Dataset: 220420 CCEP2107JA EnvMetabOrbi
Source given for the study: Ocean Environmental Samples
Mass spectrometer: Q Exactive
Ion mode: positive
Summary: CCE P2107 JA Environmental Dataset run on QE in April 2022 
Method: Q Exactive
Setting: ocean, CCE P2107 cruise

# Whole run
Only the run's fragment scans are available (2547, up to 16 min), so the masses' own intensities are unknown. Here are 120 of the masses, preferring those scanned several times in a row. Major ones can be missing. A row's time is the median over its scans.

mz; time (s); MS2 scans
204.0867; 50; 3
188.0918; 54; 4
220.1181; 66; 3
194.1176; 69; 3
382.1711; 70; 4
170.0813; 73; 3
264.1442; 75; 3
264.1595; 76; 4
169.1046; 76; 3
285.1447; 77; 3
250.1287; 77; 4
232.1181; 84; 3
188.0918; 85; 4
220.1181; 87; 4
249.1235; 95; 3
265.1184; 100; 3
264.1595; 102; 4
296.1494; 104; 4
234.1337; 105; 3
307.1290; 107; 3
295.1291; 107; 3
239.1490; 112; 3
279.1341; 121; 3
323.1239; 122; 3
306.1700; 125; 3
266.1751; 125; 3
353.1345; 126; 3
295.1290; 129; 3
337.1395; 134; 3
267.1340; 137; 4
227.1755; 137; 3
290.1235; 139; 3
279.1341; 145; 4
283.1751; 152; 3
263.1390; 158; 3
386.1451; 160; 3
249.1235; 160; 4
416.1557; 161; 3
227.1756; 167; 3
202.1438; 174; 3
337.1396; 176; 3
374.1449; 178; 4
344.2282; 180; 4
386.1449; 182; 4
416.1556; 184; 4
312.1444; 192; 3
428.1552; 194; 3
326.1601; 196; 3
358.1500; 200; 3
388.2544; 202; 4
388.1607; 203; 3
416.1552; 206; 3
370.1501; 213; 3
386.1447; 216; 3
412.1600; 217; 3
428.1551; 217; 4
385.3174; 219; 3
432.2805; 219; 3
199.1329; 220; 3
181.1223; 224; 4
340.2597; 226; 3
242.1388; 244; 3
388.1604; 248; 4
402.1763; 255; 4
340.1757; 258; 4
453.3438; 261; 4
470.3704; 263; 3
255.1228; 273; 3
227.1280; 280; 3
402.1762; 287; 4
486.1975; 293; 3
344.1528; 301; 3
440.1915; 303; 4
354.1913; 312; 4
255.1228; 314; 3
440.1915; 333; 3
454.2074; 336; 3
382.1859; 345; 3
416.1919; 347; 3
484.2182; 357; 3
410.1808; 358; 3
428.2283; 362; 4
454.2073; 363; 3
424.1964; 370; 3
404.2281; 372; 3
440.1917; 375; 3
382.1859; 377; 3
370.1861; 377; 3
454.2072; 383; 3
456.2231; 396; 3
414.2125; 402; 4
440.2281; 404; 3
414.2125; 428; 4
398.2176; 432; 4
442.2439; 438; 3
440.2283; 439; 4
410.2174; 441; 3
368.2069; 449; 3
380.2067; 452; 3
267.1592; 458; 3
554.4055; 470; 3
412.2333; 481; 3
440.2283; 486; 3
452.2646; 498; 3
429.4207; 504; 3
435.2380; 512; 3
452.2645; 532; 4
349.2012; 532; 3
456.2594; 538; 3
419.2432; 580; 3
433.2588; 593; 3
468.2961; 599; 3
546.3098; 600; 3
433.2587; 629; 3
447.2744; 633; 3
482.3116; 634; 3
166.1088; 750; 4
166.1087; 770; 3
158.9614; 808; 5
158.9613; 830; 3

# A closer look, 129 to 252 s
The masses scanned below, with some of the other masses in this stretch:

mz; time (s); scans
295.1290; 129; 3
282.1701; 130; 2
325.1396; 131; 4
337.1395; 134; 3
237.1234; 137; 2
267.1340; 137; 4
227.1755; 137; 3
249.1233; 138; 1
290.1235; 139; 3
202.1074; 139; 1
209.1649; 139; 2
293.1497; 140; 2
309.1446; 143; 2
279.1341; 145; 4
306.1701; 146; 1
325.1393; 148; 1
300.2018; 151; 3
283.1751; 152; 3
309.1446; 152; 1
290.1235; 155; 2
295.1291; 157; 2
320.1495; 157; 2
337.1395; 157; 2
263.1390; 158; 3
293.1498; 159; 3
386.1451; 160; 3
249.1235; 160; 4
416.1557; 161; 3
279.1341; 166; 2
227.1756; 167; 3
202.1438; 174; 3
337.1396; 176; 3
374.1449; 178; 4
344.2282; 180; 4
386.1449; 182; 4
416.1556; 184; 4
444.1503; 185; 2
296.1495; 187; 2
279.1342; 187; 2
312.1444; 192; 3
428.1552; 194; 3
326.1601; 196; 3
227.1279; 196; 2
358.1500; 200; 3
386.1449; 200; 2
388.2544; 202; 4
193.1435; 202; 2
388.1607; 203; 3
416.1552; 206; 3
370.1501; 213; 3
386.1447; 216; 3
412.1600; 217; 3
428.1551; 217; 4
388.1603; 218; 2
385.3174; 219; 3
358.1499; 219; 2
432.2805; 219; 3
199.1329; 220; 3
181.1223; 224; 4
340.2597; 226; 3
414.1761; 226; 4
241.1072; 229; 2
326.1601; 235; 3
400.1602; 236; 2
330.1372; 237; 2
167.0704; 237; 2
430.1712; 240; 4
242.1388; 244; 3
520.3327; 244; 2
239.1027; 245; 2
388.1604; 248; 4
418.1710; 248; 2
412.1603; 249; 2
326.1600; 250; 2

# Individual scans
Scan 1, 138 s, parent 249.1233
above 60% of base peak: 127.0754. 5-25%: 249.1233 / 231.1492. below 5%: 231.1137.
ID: The ion is C13H17N2O3+. (p = 0.99).
Assigned peaks:
  127.0754 = C7H11O2+ (loss of C6H6N2O)
  231.1137 = C13H15N2O2+ (loss of H2O)
  249.1233 = precursor

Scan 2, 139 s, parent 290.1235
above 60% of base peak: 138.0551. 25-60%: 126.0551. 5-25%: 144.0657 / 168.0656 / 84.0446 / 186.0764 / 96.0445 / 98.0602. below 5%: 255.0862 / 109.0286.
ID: The ion is C12H20NO7+. (p = 1.00). Likely class: Organooxygen compounds.
Assigned peaks:
  84.0446 = C4H6NO+
  96.0445 = C5H6NO+ (loss of C7H14O6)
  98.0602 = C5H8NO+ (loss of C7H12O6)
  126.0551 = C6H8NO2+ (loss of C6H12O5)
  138.0551 = C7H8NO2+ (loss of C5H12O5)
  144.0657 = C6H10NO3+ (loss of C6H10O4)
  168.0656 = C8H10NO3+ (loss of C4H10O4)
  186.0764 = C8H12NO4+ (loss of C4H8O3)
  255.0862 = C12H15O6+ (loss of H2O + NH3)

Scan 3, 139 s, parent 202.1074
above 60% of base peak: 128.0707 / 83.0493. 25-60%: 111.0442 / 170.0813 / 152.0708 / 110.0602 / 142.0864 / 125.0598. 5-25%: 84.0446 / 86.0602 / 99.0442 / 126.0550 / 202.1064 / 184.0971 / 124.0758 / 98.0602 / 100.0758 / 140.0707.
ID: The ion is C9H16NO4+. (p = 1.00).
Assigned peaks:
  83.0493 = C5H7O+ (loss of C4H9NO3)
  84.0446 = C4H6NO+ (loss of C5H10O3)
  86.0602 = C4H8NO+ (loss of C5H8O3)
  98.0602 = C5H8NO+ (loss of C4H8O3)
  99.0442 = C5H7O2+ (loss of C4H9NO2)
  100.0758 = C5H10NO+ (loss of C4H6O3)
  110.0602 = C6H8NO+ (loss of C3H8O3)
  111.0442 = C6H7O2+ (loss of C3H9NO2)
  124.0758 = C7H10NO+ (loss of C2H6O3)
  125.0598 = C7H9O2+ (loss of C2H7NO2)
  126.0550 = C6H8NO2+ (loss of C3H8O2)
  128.0707 = C6H10NO2+ (loss of C3H6O2)
  140.0707 = C7H10NO2+ (loss of C2H6O2)
  142.0864 = C7H12NO2+ (loss of C2H4O2)
  152.0708 = C8H10NO2+
  170.0813 = C8H12NO3+ (loss of CH4O)
  184.0971 = C9H14NO3+ (loss of H2O)
  202.1064 = precursor

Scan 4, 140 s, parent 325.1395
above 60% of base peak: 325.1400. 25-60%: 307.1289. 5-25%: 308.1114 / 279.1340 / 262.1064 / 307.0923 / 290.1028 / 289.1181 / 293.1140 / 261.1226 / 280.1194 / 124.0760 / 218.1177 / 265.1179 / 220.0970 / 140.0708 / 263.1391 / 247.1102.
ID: The ion is C15H21N2O6+. (p = 0.99).
Assigned peaks:
  124.0760 = C7H10NO+
  140.0708 = C7H10NO2+ (loss of C8H11NO4)
  218.1177 = C13H16NO2+ (loss of C2H5NO4)
  220.0970 = C12H14NO3+ (loss of C3H7NO3)
  263.1391 = C14H19N2O3+ (loss of CH2O3)
  265.1179 = C13H17N2O4+ (loss of C2H4O2)
  279.1340 = C14H19N2O4+ (loss of CH2O2)
  289.1181 = C15H17N2O4+ (loss of 2 H2O)
  290.1028 = C15H16NO5+ (loss of H2O + NH3)
  293.1140 = C14H17N2O5+ (loss of CH4O)
  307.1289 = C15H19N2O5+ (loss of H2O)
  325.1400 = precursor

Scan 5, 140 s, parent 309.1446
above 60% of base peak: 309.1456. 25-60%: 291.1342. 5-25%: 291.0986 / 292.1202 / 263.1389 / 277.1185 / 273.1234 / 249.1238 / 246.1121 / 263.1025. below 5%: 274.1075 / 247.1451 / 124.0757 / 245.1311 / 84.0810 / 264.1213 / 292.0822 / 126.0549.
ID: The ion is C15H21N2O5+. (p = 0.99).
Assigned peaks:
  84.0810 = C5H10N+
  124.0757 = C7H10NO+ (loss of C8H11NO4)
  126.0549 = C6H8NO2+ (loss of C9H13NO3)
  246.1121 = C14H16NO3+ (loss of CH5NO2)
  247.1451 = C14H19N2O2+ (loss of CH2O3)
  249.1238 = C13H17N2O3+ (loss of C2H4O2)
  263.1025 = C13H15N2O4+ (loss of C2H6O)
  263.1389 = C14H19N2O3+ (loss of CH2O2)
  273.1234 = C15H17N2O3+ (loss of 2 H2O)
  274.1075 = C15H16NO4+ (loss of H2O + NH3)
  277.1185 = C14H17N2O4+ (loss of CH4O)
  291.1342 = C15H19N2O4+ (loss of H2O)
  309.1456 = precursor

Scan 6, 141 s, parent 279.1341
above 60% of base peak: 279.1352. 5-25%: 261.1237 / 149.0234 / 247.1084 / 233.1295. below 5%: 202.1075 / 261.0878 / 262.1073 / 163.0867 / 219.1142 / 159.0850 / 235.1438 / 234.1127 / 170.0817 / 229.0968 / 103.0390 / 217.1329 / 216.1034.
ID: The ion is C14H19N2O4+. (p = 0.95).
Assigned peaks:
  103.0390 = C4H7O3+ (loss of C10H12N2O)
  149.0234 = C8H5O3+ (loss of C6H14N2O)
  163.0867 = C9H11N2O+ (loss of C5H8O3)
  170.0817 = C8H12NO3+ (loss of C6H7NO)
  202.1075 = C9H16NO4+ (loss of C5H3N)
  217.1329 = C13H17N2O+ (loss of CH2O3)
  229.0968 = C13H13N2O2+
  233.1295 = C13H17N2O2+ (loss of CH2O2)
  234.1127 = C13H16NO3+ (loss of CH3NO)
  235.1438 = C13H19N2O2+ (loss of CO2)
  247.1084 = C13H15N2O3+ (loss of CH4O)
  261.1237 = C14H17N2O3+ (loss of H2O)
  262.1073 = C14H16NO4+ (loss of NH3)
  279.1352 = precursor

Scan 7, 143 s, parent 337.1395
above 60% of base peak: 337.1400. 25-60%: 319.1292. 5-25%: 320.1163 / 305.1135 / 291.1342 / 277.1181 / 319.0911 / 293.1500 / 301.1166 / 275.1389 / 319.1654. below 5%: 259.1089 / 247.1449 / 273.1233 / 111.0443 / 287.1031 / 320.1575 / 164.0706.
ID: Ion C16H21N2O6+, likely [M+H]+ of C16H20N2O6; structure open. (p = 0.76).
Assigned peaks:
  111.0443 = C6H7O2+
  164.0706 = C9H10NO2+ (loss of C7H11NO4)
  247.1449 = C14H19N2O2+ (loss of C2H2O4)
  259.1089 = C14H15N2O3+ (loss of C2H6O3)
  273.1233 = C15H17N2O3+ (loss of CH2O2 + H2O)
  275.1389 = C15H19N2O3+ (loss of CH2O3)
  277.1181 = C14H17N2O4+ (loss of C2H4O2)
  287.1031 = C15H15N2O4+
  291.1342 = C15H19N2O4+ (loss of CH2O2)
  293.1500 = C15H21N2O4+ (loss of CO2)
  305.1135 = C15H17N2O5+ (loss of CH4O)
  319.1292 = C16H19N2O5+ (loss of H2O)
  337.1400 = precursor

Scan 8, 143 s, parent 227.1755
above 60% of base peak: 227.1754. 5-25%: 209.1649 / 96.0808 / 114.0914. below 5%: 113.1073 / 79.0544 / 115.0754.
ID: The ion is C12H23N2O2+. (p = 0.99).
Assigned peaks:
  79.0544 = C6H7+ (loss of C6H16N2O2)
  96.0808 = C6H10N+ (loss of C6H13NO2)
  113.1073 = C6H13N2+ (loss of C6H10O2)
  114.0914 = C6H12NO+ (loss of C6H11NO)
  209.1649 = C12H21N2O+ (loss of H2O)
  227.1754 = precursor

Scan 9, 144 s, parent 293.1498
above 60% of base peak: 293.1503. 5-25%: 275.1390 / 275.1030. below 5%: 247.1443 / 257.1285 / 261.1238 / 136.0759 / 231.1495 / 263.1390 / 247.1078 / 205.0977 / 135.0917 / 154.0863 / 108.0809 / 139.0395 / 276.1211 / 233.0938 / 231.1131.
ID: The ion is C15H21N2O4+. (p = 1.00).
Assigned peaks:
  108.0809 = C7H10N+ (loss of C8H11NO4)
  135.0917 = C8H11N2+ (loss of C7H10O4)
  136.0759 = C8H10NO+ (loss of C7H11NO3)
  139.0395 = C7H7O3+ (loss of C8H14N2O)
  154.0863 = C8H12NO2+ (loss of C7H9NO2)
  205.0977 = C11H13N2O2+ (loss of C4H8O2)
  231.1131 = C13H15N2O2+ (loss of C2H6O2)
  231.1495 = C14H19N2O+ (loss of CH2O3)
  247.1078 = C13H15N2O3+ (loss of C2H6O)
  247.1443 = C14H19N2O2+ (loss of CH2O2)
  257.1285 = C15H17N2O2+ (loss of 2 H2O)
  261.1238 = C14H17N2O3+ (loss of CH4O)
  263.1390 = C14H19N2O3+ (loss of CH2O)
  275.1390 = C15H19N2O3+ (loss of H2O)
  293.1503 = precursor

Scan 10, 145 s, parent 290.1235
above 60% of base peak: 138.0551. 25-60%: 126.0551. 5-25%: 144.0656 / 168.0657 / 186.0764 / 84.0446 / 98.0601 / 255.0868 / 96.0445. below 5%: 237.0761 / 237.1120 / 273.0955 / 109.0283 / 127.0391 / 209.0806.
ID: The ion is C12H20NO7+. (p = 1.00). Likely class: Organooxygen compounds.
Assigned peaks:
  84.0446 = C4H6NO+
  96.0445 = C5H6NO+ (loss of C7H14O6)
  98.0601 = C5H8NO+ (loss of C7H12O6)
  126.0551 = C6H8NO2+ (loss of C6H12O5)
  138.0551 = C7H8NO2+ (loss of C5H12O5)
  144.0656 = C6H10NO3+ (loss of C6H10O4)
  168.0657 = C8H10NO3+ (loss of C4H10O4)
  186.0764 = C8H12NO4+ (loss of C4H8O3)
  237.0761 = C12H13O5+ (loss of 2 H2O + NH3)
  255.0868 = C12H15O6+ (loss of H2O + NH3)

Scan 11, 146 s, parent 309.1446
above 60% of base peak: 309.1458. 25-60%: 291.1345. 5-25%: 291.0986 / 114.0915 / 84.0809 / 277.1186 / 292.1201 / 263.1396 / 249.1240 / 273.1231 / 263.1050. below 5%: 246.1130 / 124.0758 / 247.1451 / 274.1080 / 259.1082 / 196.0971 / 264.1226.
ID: The ion is C15H21N2O5+. (p = 0.99).
Assigned peaks:
  84.0809 = C5H10N+
  114.0915 = C6H12NO+ (loss of C9H9NO4)
  124.0758 = C7H10NO+ (loss of C8H11NO4)
  196.0971 = C10H14NO3+ (loss of C5H7NO2)
  246.1130 = C14H16NO3+ (loss of CH5NO2)
  247.1451 = C14H19N2O2+ (loss of CH2O3)
  249.1240 = C13H17N2O3+ (loss of C2H4O2)
  259.1082 = C14H15N2O3+
  263.1396 = C14H19N2O3+ (loss of CH2O2)
  264.1226 = C14H18NO4+ (loss of CH3NO)
  273.1231 = C15H17N2O3+ (loss of 2 H2O)
  274.1080 = C15H16NO4+ (loss of H2O + NH3)
  277.1186 = C14H17N2O4+ (loss of CH4O)
  291.1345 = C15H19N2O4+ (loss of H2O)
  309.1458 = precursor

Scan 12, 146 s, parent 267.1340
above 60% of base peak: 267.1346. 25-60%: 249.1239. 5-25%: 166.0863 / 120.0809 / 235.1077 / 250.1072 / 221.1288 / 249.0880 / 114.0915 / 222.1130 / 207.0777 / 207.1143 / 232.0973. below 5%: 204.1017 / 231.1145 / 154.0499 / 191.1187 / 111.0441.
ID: Ion C13H19N2O4+, likely [M+H]+ of C13H18N2O4; structure open. (p = 0.89).
Assigned peaks:
  111.0441 = C6H7O2+ (loss of C7H12N2O2)
  114.0915 = C6H12NO+ (loss of C7H7NO3)
  120.0809 = C8H10N+ (loss of C5H9NO4)
  154.0499 = C7H8NO3+ (loss of C6H11NO)
  166.0863 = C9H12NO2+ (loss of C4H7NO2)
  191.1187 = C11H15N2O+ (loss of C2H4O3)
  204.1017 = C12H14NO2+ (loss of CH5NO2)
  221.1288 = C12H17N2O2+ (loss of CH2O2)
  222.1130 = C12H16NO3+ (loss of CH3NO)
  232.0973 = C13H14NO3+ (loss of H2O + NH3)
  235.1077 = C12H15N2O3+ (loss of CH4O)
  249.1239 = C13H17N2O3+ (loss of H2O)
  250.1072 = C13H16NO4+ (loss of NH3)
  267.1346 = precursor

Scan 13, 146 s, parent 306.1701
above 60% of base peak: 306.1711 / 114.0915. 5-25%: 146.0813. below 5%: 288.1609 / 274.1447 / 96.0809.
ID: Best ion formula, uncertain: C17H24NO4+. (p = 0.89).
Assigned peaks:
  114.0915 = C6H12NO+ (loss of C11H12O3)
  146.0813 = C6H12NO3+ (loss of C11H12O)
  306.1711 = precursor

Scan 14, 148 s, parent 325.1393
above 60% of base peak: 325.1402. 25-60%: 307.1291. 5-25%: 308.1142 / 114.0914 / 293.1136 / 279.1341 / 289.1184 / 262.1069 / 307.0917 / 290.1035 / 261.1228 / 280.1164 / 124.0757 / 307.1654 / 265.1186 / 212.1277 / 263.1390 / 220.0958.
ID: The ion is C15H21N2O6+. (p = 0.99).
Assigned peaks:
  114.0914 = C6H12NO+
  124.0757 = C7H10NO+
  212.1277 = C11H18NO3+ (loss of C4H3NO3)
  261.1228 = C14H17N2O3+ (loss of CH2O2 + H2O)
  262.1069 = C14H16NO4+ (loss of CH5NO2)
  263.1390 = C14H19N2O3+ (loss of CH2O3)
  265.1186 = C13H17N2O4+ (loss of C2H4O2)
  279.1341 = C14H19N2O4+ (loss of CH2O2)
  289.1184 = C15H17N2O4+ (loss of 2 H2O)
  290.1035 = C15H16NO5+ (loss of H2O + NH3)
  293.1136 = C14H17N2O5+ (loss of CH4O)
  307.1291 = C15H19N2O5+ (loss of H2O)
  325.1402 = precursor

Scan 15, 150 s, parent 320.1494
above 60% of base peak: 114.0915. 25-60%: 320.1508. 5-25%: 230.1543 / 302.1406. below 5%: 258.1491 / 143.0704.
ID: Ion C17H22NO5+, likely [M+H]+ of C17H21NO5; structure open. (p = 0.82).
Assigned peaks:
  114.0915 = C6H12NO+
  230.1543 = C15H20NO+ (loss of C2H2O4)
  258.1491 = C16H20NO2+ (loss of CH2O3)
  320.1508 = precursor

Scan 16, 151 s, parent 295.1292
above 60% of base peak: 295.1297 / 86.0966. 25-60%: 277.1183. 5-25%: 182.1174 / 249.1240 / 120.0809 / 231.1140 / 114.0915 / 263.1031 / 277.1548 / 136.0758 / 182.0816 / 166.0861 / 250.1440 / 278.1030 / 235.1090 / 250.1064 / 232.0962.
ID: Ion C14H19N2O5+, likely [M+H]+ of C14H18N2O5; structure open. (p = 0.78).
Assigned peaks:
  86.0966 = C5H12N+
  114.0915 = C6H12NO+ (loss of C8H7NO4)
  120.0809 = C8H10N+ (loss of C6H9NO5)
  136.0758 = C8H10NO+ (loss of C6H9NO4)
  166.0861 = C9H12NO2+ (loss of C5H7NO3)
  182.0816 = C9H12NO3+ (loss of C5H7NO2)
  182.1174 = C10H16NO2+ (loss of C4H3NO3)
  232.0962 = C13H14NO3+ (loss of CH5NO2)
  249.1240 = C13H17N2O3+ (loss of CH2O2)
  263.1031 = C13H15N2O4+ (loss of CH4O)
  277.1183 = C14H17N2O4+ (loss of H2O)
  278.1030 = C14H16NO5+ (loss of NH3)
  295.1297 = precursor

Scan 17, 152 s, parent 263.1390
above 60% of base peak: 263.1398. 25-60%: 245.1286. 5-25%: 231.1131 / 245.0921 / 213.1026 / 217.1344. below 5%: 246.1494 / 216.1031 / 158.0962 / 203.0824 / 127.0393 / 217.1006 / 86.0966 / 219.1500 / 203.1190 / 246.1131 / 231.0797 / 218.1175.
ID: The ion is C14H19N2O3+. (p = 0.99).
Assigned peaks:
  86.0966 = C5H12N+ (loss of C9H7NO3)
  127.0393 = C6H7O3+ (loss of C8H12N2)
  158.0962 = C11H12N+ (loss of C3H7NO3)
  203.0824 = C11H11N2O2+ (loss of C3H8O)
  203.1190 = C12H15N2O+ (loss of C2H4O2)
  213.1026 = C13H13N2O+
  217.1344 = C13H17N2O+ (loss of CH2O2)
  218.1175 = C13H16NO2+ (loss of CH3NO)
  219.1500 = C13H19N2O+ (loss of CO2)
  231.1131 = C13H15N2O2+ (loss of CH4O)
  245.1286 = C14H17N2O2+ (loss of H2O)
  246.1131 = C14H16NO3+ (loss of NH3)
  263.1398 = precursor

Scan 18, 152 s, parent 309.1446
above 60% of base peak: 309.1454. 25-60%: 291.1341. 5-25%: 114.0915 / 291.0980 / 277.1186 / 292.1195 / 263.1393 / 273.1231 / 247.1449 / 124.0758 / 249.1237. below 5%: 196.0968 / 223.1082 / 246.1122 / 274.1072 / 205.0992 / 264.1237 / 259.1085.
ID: The ion is C15H21N2O5+. (p = 1.00).
Assigned peaks:
  114.0915 = C6H12NO+ (loss of C9H9NO4)
  124.0758 = C7H10NO+ (loss of C8H11NO4)
  196.0968 = C10H14NO3+ (loss of C5H7NO2)
  223.1082 = C11H15N2O3+ (loss of C4H6O2)
  246.1122 = C14H16NO3+ (loss of CH5NO2)
  247.1449 = C14H19N2O2+ (loss of CH2O3)
  249.1237 = C13H17N2O3+ (loss of C2H4O2)
  259.1085 = C14H15N2O3+
  263.1393 = C14H19N2O3+ (loss of CH2O2)
  264.1237 = C14H18NO4+ (loss of CH3NO)
  273.1231 = C15H17N2O3+ (loss of 2 H2O)
  274.1072 = C15H16NO4+ (loss of H2O + NH3)
  277.1186 = C14H17N2O4+ (loss of CH4O)
  291.1341 = C15H19N2O4+ (loss of H2O)
  309.1454 = precursor

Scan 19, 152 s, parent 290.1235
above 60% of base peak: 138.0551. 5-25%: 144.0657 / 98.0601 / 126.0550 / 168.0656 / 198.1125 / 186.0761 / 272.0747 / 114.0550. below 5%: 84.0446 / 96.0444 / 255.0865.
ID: The ion is C12H20NO7+. (p = 1.00). Likely class: Organooxygen compounds.
Assigned peaks:
  84.0446 = C4H6NO+
  96.0444 = C5H6NO+ (loss of C7H14O6)
  98.0601 = C5H8NO+ (loss of C7H12O6)
  114.0550 = C5H8NO2+ (loss of C7H12O5)
  126.0550 = C6H8NO2+ (loss of C6H12O5)
  138.0551 = C7H8NO2+ (loss of C5H12O5)
  144.0657 = C6H10NO3+ (loss of C6H10O4)
  168.0656 = C8H10NO3+ (loss of C4H10O4)
  186.0761 = C8H12NO4+ (loss of C4H8O3)
  198.1125 = C10H16NO3+ (loss of C2H4O4)
  255.0865 = C12H15O6+ (loss of H2O + NH3)

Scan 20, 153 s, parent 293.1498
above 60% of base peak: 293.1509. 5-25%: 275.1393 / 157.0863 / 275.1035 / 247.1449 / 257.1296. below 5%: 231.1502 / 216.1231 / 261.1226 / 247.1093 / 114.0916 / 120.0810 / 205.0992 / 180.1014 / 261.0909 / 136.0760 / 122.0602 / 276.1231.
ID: The ion is C15H21N2O4+. (p = 1.00).
Assigned peaks:
  114.0916 = C6H12NO+ (loss of C9H9NO3)
  120.0810 = C8H10N+ (loss of C7H11NO4)
  122.0602 = C7H8NO+ (loss of C8H13NO3)
  136.0760 = C8H10NO+ (loss of C7H11NO3)
  157.0863 = C8H13O3+ (loss of C7H8N2O)
  180.1014 = C10H14NO2+ (loss of C5H7NO2)
  216.1231 = C10H18NO4+ (loss of C5H3N)
  231.1502 = C14H19N2O+ (loss of CH2O3)
  247.1449 = C14H19N2O2+ (loss of CH2O2)
  257.1296 = C15H17N2O2+ (loss of 2 H2O)
  275.1393 = C15H19N2O3+ (loss of H2O)
  276.1231 = C15H18NO4+ (loss of NH3)
  293.1509 = precursor

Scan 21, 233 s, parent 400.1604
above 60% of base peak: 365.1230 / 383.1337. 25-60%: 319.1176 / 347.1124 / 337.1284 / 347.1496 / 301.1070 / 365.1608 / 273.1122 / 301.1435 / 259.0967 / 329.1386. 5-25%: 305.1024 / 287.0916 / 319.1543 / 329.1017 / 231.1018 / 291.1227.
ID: Ion C18H26NO9+, likely [M+NH4]+ of C18H22O9; structure open. (p = 0.98).
Assigned peaks:
  231.1018 = C14H15O3+ (loss of C4H11NO6)
  259.0967 = C15H15O4+
  273.1122 = C16H17O4+
  287.0916 = C16H15O5+
  291.1227 = C16H19O5+ (loss of C2H7NO4)
  301.1070 = C17H17O5+
  305.1024 = C16H17O6+
  319.1176 = C17H19O6+
  329.1017 = C18H17O6+
  337.1284 = C17H21O7+ (loss of CH5NO2)
  347.1124 = C18H19O7+ (loss of 2 H2O + NH3)
  365.1230 = C18H21O8+ (loss of H2O + NH3)
  383.1337 = C18H23O9+ (loss of NH3)

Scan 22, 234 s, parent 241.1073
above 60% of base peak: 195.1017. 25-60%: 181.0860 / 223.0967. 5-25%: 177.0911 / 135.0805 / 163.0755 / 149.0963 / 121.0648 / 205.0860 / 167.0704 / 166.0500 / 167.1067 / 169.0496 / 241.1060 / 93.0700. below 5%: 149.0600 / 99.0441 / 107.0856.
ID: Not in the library, but it fragments like 7,8-dihydroxy-3,5,7-trimethyl-8,8a-dihydro-1H-isochromen-6(7H)-one (CC1=CC2=C(C)C(=O)C(C)(O)C(O)C2CO1) offset by +15.9949 = +O. So [M+H]+ of C12H16O5. The scaffold is a hypothesis.
Assigned peaks:
  93.0700 = C7H9+ (loss of C5H8O5)
  107.0856 = C8H11+ (loss of C4H6O5)
  121.0648 = C8H9O+ (loss of C4H8O4)
  135.0805 = C9H11O+ (loss of C3H6O4)
  149.0600 = C9H9O2+ (loss of C3H8O3)
  163.0755 = C10H11O2+ (loss of C2H6O3)
  167.1067 = C10H15O2+ (loss of C2H2O3)
  177.0911 = C11H13O2+ (loss of CH2O2 + H2O)
  181.0860 = C10H13O3+ (loss of C2H4O2)
  195.1017 = C11H15O3+ (loss of CH2O2)
  205.0860 = C12H13O3+ (loss of 2 H2O)
  223.0967 = C12H15O4+ (loss of H2O)
  241.1060 = precursor

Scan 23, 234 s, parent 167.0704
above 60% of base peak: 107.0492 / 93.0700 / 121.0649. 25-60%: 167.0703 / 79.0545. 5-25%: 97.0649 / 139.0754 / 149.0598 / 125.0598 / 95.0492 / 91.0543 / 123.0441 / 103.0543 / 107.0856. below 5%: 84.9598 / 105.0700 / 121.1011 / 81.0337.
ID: The ion is C9H11O3+. (p = 1.00).
Assigned peaks:
  79.0545 = C6H7+ (loss of C3H4O3)
  91.0543 = C7H7+ (loss of C2H4O3)
  93.0700 = C7H9+ (loss of C2H2O3)
  95.0492 = C6H7O+ (loss of C3H4O2)
  97.0649 = C6H9O+ (loss of C3H2O2)
  103.0543 = C8H7+ (loss of CH2O2 + H2O)
  107.0492 = C7H7O+ (loss of C2H4O2)
  121.0649 = C8H9O+ (loss of CH2O2)
  123.0441 = C7H7O2+ (loss of C2H4O)
  125.0598 = C7H9O2+ (loss of C2H2O)
  139.0754 = C8H11O2+ (loss of CO)
  149.0598 = C9H9O2+ (loss of H2O)
  167.0703 = precursor

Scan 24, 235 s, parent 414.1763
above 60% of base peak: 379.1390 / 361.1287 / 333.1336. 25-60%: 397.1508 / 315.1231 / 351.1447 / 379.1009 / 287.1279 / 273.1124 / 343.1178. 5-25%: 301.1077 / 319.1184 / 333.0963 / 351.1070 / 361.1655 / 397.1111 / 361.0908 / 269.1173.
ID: Ion C19H28NO9+, likely [M+NH4]+ of C19H24O9; structure open. (p = 0.98).
Assigned peaks:
  269.1173 = C17H17O3+
  273.1124 = C16H17O4+
  287.1279 = C17H19O4+
  301.1077 = C17H17O5+
  315.1231 = C18H19O5+
  319.1184 = C17H19O6+
  333.0963 = C17H17O7+
  333.1336 = C18H21O6+
  343.1178 = C19H19O6+
  351.1070 = C17H19O8+
  351.1447 = C18H23O7+ (loss of CH5NO2)
  361.1287 = C19H21O7+ (loss of 2 H2O + NH3)
  379.1390 = C19H23O8+ (loss of H2O + NH3)
  397.1508 = C19H25O9+ (loss of NH3)

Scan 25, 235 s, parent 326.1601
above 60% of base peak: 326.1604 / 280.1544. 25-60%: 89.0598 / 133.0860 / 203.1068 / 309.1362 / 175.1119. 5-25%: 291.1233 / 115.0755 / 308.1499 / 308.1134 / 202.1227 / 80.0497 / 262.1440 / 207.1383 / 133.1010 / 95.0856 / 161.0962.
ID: The ion is C16H24NO6+. (p = 1.00). Likely class: Carboxylic acids and derivatives.
Assigned peaks:
  80.0497 = C5H6N+
  89.0598 = C4H9O2+
  95.0856 = C7H11+
  115.0755 = C6H11O2+
  161.0962 = C11H13O+ (loss of C5H11NO5)
  175.1119 = C12H15O+ (loss of C4H9NO5)
  202.1227 = C13H16NO+ (loss of C3H8O5)
  203.1068 = C13H15O2+ (loss of C3H9NO4)
  207.1383 = C13H19O2+ (loss of C3H5NO4)
  262.1440 = C15H20NO3+ (loss of CH2O2 + H2O)
  280.1544 = C15H22NO4+ (loss of CH2O2)
  291.1233 = C16H19O5+ (loss of H2O + NH3)
  308.1499 = C16H22NO5+ (loss of H2O)
  326.1604 = precursor

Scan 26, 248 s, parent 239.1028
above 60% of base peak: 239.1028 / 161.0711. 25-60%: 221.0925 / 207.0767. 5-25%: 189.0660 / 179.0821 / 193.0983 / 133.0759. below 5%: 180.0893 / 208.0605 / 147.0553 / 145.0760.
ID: Ion C11H15N2O4+, likely [M+H]+ of C11H14N2O4; structure open. (p = 0.99).
Ranked candidates for C11H14N2O4 [M+H]+:
  18% 3-[5-(3-methoxy-3-oxopropyl)pyrazin-2-yl]propanoic acid, COC(=O)CCc1cnc(CCC(=O)O)cn1
  82% not listed
Assigned peaks:
  133.0759 = C8H9N2+ (loss of C3H6O4)
  147.0553 = C8H7N2O+ (loss of C3H8O3)
  161.0711 = C9H9N2O+ (loss of C2H6O3)
  179.0821 = C9H11N2O2+ (loss of C2H4O2)
  189.0660 = C10H9N2O2+
  193.0983 = C10H13N2O2+ (loss of CH2O2)
  207.0767 = C10H11N2O3+ (loss of CH4O)
  208.0605 = C10H10NO4+ (loss of CH5N)
  221.0925 = C11H13N2O3+ (loss of H2O)
  239.1028 = precursor

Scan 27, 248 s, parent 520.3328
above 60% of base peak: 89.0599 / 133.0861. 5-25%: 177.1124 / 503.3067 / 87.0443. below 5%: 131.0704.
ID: C22H46O12, seen as [M+NH4]+. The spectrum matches undecaethylene glycol, OCCOCCOCCOCCOCCOCCOCCOCCOCCOCCOCCO (MSI level 2). Belongs to Organic oxygen compounds > Organooxygen compounds.
Assigned peaks:
  87.0443 = C4H7O2+
  89.0599 = C4H9O2+ from *CCOCCO
  131.0704 = C6H11O3+
  177.1124 = C8H17O4+ from *CCOCCOCCOCCO
  503.3067 = C22H47O12+ (loss of NH3)

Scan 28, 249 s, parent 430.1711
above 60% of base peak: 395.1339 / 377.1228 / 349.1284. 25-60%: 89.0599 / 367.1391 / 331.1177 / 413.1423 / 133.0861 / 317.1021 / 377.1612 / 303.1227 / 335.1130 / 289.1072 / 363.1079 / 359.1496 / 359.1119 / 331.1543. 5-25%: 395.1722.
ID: Ion C19H28NO10+, likely [M+NH4]+ of C19H24O10; structure open. (p = 0.98).
Assigned peaks:
  89.0599 = C4H9O2+
  289.1072 = C16H17O5+
  303.1227 = C17H19O5+
  317.1021 = C17H17O6+
  331.1177 = C18H19O6+
  335.1130 = C17H19O7+
  349.1284 = C18H21O7+
  359.1119 = C19H19O7+
  363.1079 = C18H19O8+
  367.1391 = C18H23O8+ (loss of CH5NO2)
  377.1228 = C19H21O8+ (loss of 2 H2O + NH3)
  395.1339 = C19H23O9+ (loss of H2O + NH3)

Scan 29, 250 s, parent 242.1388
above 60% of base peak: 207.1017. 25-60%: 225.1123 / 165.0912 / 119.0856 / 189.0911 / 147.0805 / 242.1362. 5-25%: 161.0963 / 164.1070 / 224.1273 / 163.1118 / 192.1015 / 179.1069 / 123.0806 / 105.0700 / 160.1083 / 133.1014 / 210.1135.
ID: The ion is C12H20NO4+. (p = 1.00).
Assigned peaks:
  105.0700 = C8H9+ (loss of C4H11NO4)
  119.0856 = C9H11+ (loss of C3H9NO4)
  123.0806 = C8H11O+ (loss of C4H9NO3)
  147.0805 = C10H11O+
  161.0963 = C11H13O+
  163.1118 = C11H15O+ (loss of CH5NO3)
  164.1070 = C10H14NO+ (loss of C2H6O3)
  165.0912 = C10H13O2+ (loss of C2H7NO2)
  179.1069 = C11H15O2+ (loss of CH5NO2)
  189.0911 = C12H13O2+ (loss of 2 H2O + NH3)
  192.1015 = C11H14NO2+
  207.1017 = C12H15O3+ (loss of H2O + NH3)
  210.1135 = C11H16NO3+ (loss of CH4O)
  225.1123 = C12H17O4+ (loss of NH3)
  242.1362 = precursor

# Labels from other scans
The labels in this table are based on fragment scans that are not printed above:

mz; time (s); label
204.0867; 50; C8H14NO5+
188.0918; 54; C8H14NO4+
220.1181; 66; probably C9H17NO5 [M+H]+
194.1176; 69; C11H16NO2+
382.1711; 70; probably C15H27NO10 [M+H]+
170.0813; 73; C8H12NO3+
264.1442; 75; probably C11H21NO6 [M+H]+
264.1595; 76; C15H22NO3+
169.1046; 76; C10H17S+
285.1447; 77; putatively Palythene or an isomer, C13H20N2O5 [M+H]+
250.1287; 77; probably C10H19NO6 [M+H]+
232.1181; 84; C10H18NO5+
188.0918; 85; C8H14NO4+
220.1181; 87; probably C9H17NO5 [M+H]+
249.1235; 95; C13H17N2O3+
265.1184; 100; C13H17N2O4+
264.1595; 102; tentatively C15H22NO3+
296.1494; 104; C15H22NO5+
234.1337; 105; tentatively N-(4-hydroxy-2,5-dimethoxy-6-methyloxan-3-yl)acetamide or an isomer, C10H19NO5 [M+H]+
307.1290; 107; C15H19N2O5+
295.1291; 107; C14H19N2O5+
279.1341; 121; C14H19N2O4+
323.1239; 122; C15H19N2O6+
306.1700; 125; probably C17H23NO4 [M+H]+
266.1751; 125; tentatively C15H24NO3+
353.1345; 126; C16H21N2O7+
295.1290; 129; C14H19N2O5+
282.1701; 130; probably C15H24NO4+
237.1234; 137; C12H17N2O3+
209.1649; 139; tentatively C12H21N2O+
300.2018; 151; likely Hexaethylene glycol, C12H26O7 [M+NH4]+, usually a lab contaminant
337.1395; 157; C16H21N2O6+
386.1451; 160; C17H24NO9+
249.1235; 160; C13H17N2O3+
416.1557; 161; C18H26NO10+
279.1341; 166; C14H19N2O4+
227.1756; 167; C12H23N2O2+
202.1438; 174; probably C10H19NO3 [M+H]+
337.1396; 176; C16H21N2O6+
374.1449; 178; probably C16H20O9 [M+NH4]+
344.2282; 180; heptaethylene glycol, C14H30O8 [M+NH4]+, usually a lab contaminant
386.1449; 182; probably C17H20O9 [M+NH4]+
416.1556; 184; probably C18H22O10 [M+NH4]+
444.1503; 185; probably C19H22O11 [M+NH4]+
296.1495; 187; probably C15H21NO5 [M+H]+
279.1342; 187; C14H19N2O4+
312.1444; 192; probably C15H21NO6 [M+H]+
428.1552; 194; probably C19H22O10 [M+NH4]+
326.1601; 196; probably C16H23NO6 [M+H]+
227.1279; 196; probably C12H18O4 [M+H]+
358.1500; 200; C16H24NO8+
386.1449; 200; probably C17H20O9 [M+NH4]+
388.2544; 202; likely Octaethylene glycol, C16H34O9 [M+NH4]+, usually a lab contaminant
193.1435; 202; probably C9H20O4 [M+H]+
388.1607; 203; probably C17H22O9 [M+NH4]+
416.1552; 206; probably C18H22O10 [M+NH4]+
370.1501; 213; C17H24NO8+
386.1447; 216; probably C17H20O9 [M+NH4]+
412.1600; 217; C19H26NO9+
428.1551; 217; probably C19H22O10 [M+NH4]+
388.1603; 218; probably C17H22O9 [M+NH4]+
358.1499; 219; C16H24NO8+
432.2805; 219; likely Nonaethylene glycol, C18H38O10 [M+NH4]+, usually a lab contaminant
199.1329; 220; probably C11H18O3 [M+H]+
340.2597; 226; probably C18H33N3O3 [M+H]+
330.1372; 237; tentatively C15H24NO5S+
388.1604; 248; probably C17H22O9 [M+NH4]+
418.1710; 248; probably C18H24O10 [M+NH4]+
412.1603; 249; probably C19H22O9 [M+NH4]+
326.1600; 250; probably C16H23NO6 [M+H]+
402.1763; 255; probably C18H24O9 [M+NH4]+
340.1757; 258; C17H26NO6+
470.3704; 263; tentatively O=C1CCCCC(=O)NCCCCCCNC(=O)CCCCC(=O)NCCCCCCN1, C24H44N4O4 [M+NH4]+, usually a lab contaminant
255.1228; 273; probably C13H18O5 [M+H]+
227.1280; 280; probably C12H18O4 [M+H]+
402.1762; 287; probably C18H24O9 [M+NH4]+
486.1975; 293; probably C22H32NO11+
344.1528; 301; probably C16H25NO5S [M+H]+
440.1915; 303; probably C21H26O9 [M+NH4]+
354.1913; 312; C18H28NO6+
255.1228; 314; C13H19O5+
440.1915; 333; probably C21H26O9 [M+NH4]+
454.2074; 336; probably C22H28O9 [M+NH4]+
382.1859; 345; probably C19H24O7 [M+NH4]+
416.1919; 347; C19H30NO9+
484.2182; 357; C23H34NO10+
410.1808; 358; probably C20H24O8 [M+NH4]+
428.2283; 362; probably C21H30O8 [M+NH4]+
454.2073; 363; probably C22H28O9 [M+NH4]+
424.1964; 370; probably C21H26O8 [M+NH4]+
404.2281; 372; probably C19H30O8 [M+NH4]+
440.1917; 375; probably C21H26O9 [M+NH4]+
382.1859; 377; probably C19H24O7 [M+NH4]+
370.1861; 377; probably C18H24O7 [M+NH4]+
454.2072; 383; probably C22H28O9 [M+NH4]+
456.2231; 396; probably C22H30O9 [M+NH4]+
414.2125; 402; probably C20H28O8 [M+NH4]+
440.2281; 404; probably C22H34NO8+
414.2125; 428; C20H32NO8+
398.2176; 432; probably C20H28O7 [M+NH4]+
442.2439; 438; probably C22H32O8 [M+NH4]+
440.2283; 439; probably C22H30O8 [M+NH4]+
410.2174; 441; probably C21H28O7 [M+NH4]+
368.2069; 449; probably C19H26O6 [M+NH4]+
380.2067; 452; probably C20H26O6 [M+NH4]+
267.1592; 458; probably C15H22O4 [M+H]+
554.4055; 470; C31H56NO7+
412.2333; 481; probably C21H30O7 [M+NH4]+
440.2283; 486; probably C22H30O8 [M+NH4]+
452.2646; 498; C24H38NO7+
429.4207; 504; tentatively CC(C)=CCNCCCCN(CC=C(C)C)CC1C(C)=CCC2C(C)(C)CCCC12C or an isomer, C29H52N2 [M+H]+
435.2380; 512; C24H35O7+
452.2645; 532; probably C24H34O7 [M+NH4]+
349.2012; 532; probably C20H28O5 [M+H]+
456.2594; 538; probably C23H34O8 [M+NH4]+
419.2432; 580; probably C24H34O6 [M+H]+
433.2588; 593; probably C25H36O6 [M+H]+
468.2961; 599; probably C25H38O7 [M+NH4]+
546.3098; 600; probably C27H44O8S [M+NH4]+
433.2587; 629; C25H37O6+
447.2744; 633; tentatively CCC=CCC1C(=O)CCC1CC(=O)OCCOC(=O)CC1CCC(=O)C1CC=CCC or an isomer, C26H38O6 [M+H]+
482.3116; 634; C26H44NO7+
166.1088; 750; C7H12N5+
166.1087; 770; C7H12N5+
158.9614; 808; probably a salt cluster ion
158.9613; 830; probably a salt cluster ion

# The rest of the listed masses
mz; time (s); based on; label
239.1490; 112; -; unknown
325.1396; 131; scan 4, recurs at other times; C15H21N2O6+ (perhaps background, or a peak's tail)
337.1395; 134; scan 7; probably C16H20N2O6 [M+H]+
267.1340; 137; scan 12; probably C13H18N2O4 [M+H]+
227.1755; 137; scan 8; C12H23N2O2+
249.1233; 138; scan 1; C13H17N2O3+
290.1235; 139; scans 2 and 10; C12H20NO7+
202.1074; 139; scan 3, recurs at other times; C9H16NO4+ (perhaps background, or a peak's tail)
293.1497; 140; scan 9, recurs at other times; C15H21N2O4+ (perhaps background, or a peak's tail)
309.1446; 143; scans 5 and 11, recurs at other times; C15H21N2O5+ (perhaps background, or a peak's tail)
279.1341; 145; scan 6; C14H19N2O4+
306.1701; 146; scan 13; tentatively C17H24NO4+
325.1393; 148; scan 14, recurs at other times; C15H21N2O6+ (perhaps background, or a peak's tail)
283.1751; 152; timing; probably [M+H]+ of the molecule that gives 300.2018 (likely Hexaethylene glycol), usually a lab contaminant
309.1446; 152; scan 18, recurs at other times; C15H21N2O5+ (perhaps background, or a peak's tail)
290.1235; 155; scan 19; C12H20NO7+
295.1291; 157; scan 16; probably C14H18N2O5 [M+H]+
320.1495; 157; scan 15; probably C17H21NO5 [M+H]+
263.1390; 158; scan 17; C14H19N2O3+
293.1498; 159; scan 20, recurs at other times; C15H21N2O4+ (perhaps background, or a peak's tail)
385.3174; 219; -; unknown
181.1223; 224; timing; probably [M+H-H2O]+ of the molecule that gives 199.1329 (C11H18O3)
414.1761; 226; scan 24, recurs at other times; probably C19H24O9 [M+NH4]+ (perhaps background, or a peak's tail)
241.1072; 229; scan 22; probably C12H16O5 [M+H]+
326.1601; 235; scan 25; C16H24NO6+
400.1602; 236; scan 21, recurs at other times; probably C18H22O9 [M+NH4]+ (perhaps background, or a peak's tail)
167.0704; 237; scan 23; C9H11O3+
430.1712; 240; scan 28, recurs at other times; probably C19H24O10 [M+NH4]+ (perhaps background, or a peak's tail)
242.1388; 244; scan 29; C12H20NO4+
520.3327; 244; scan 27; putatively undecaethylene glycol, C22H46O12 [M+NH4]+, usually a lab contaminant
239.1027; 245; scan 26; probably C11H14N2O4 [M+H]+
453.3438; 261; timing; probably [M+H]+ of the molecule that gives 470.3704 (tentatively O=C1CCCCC(=O)NCCCCCCNC(=O)CCCCC(=O)NCCCCCCN1), usually a lab contaminant

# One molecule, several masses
- At 151 s, 2 masses probably come from one molecule, likely Hexaethylene glycol (C12H26O7), usually a lab contaminant: 300.2018 [M+NH4]+ and 283.1751 [M+H]+.
- At 220 s, 2 masses probably come from one molecule, C11H18O3: 199.1329 [M+H]+ and 181.1223 [M+H-H2O]+.
- At 263 s, 2 masses probably come from one molecule, tentatively O=C1CCCCC(=O)NCCCCCCNC(=O)CCCCC(=O)NCCCCCCN1 (C24H44N4O4), usually a lab contaminant: 470.3704 [M+NH4]+ and 453.3438 [M+H]+.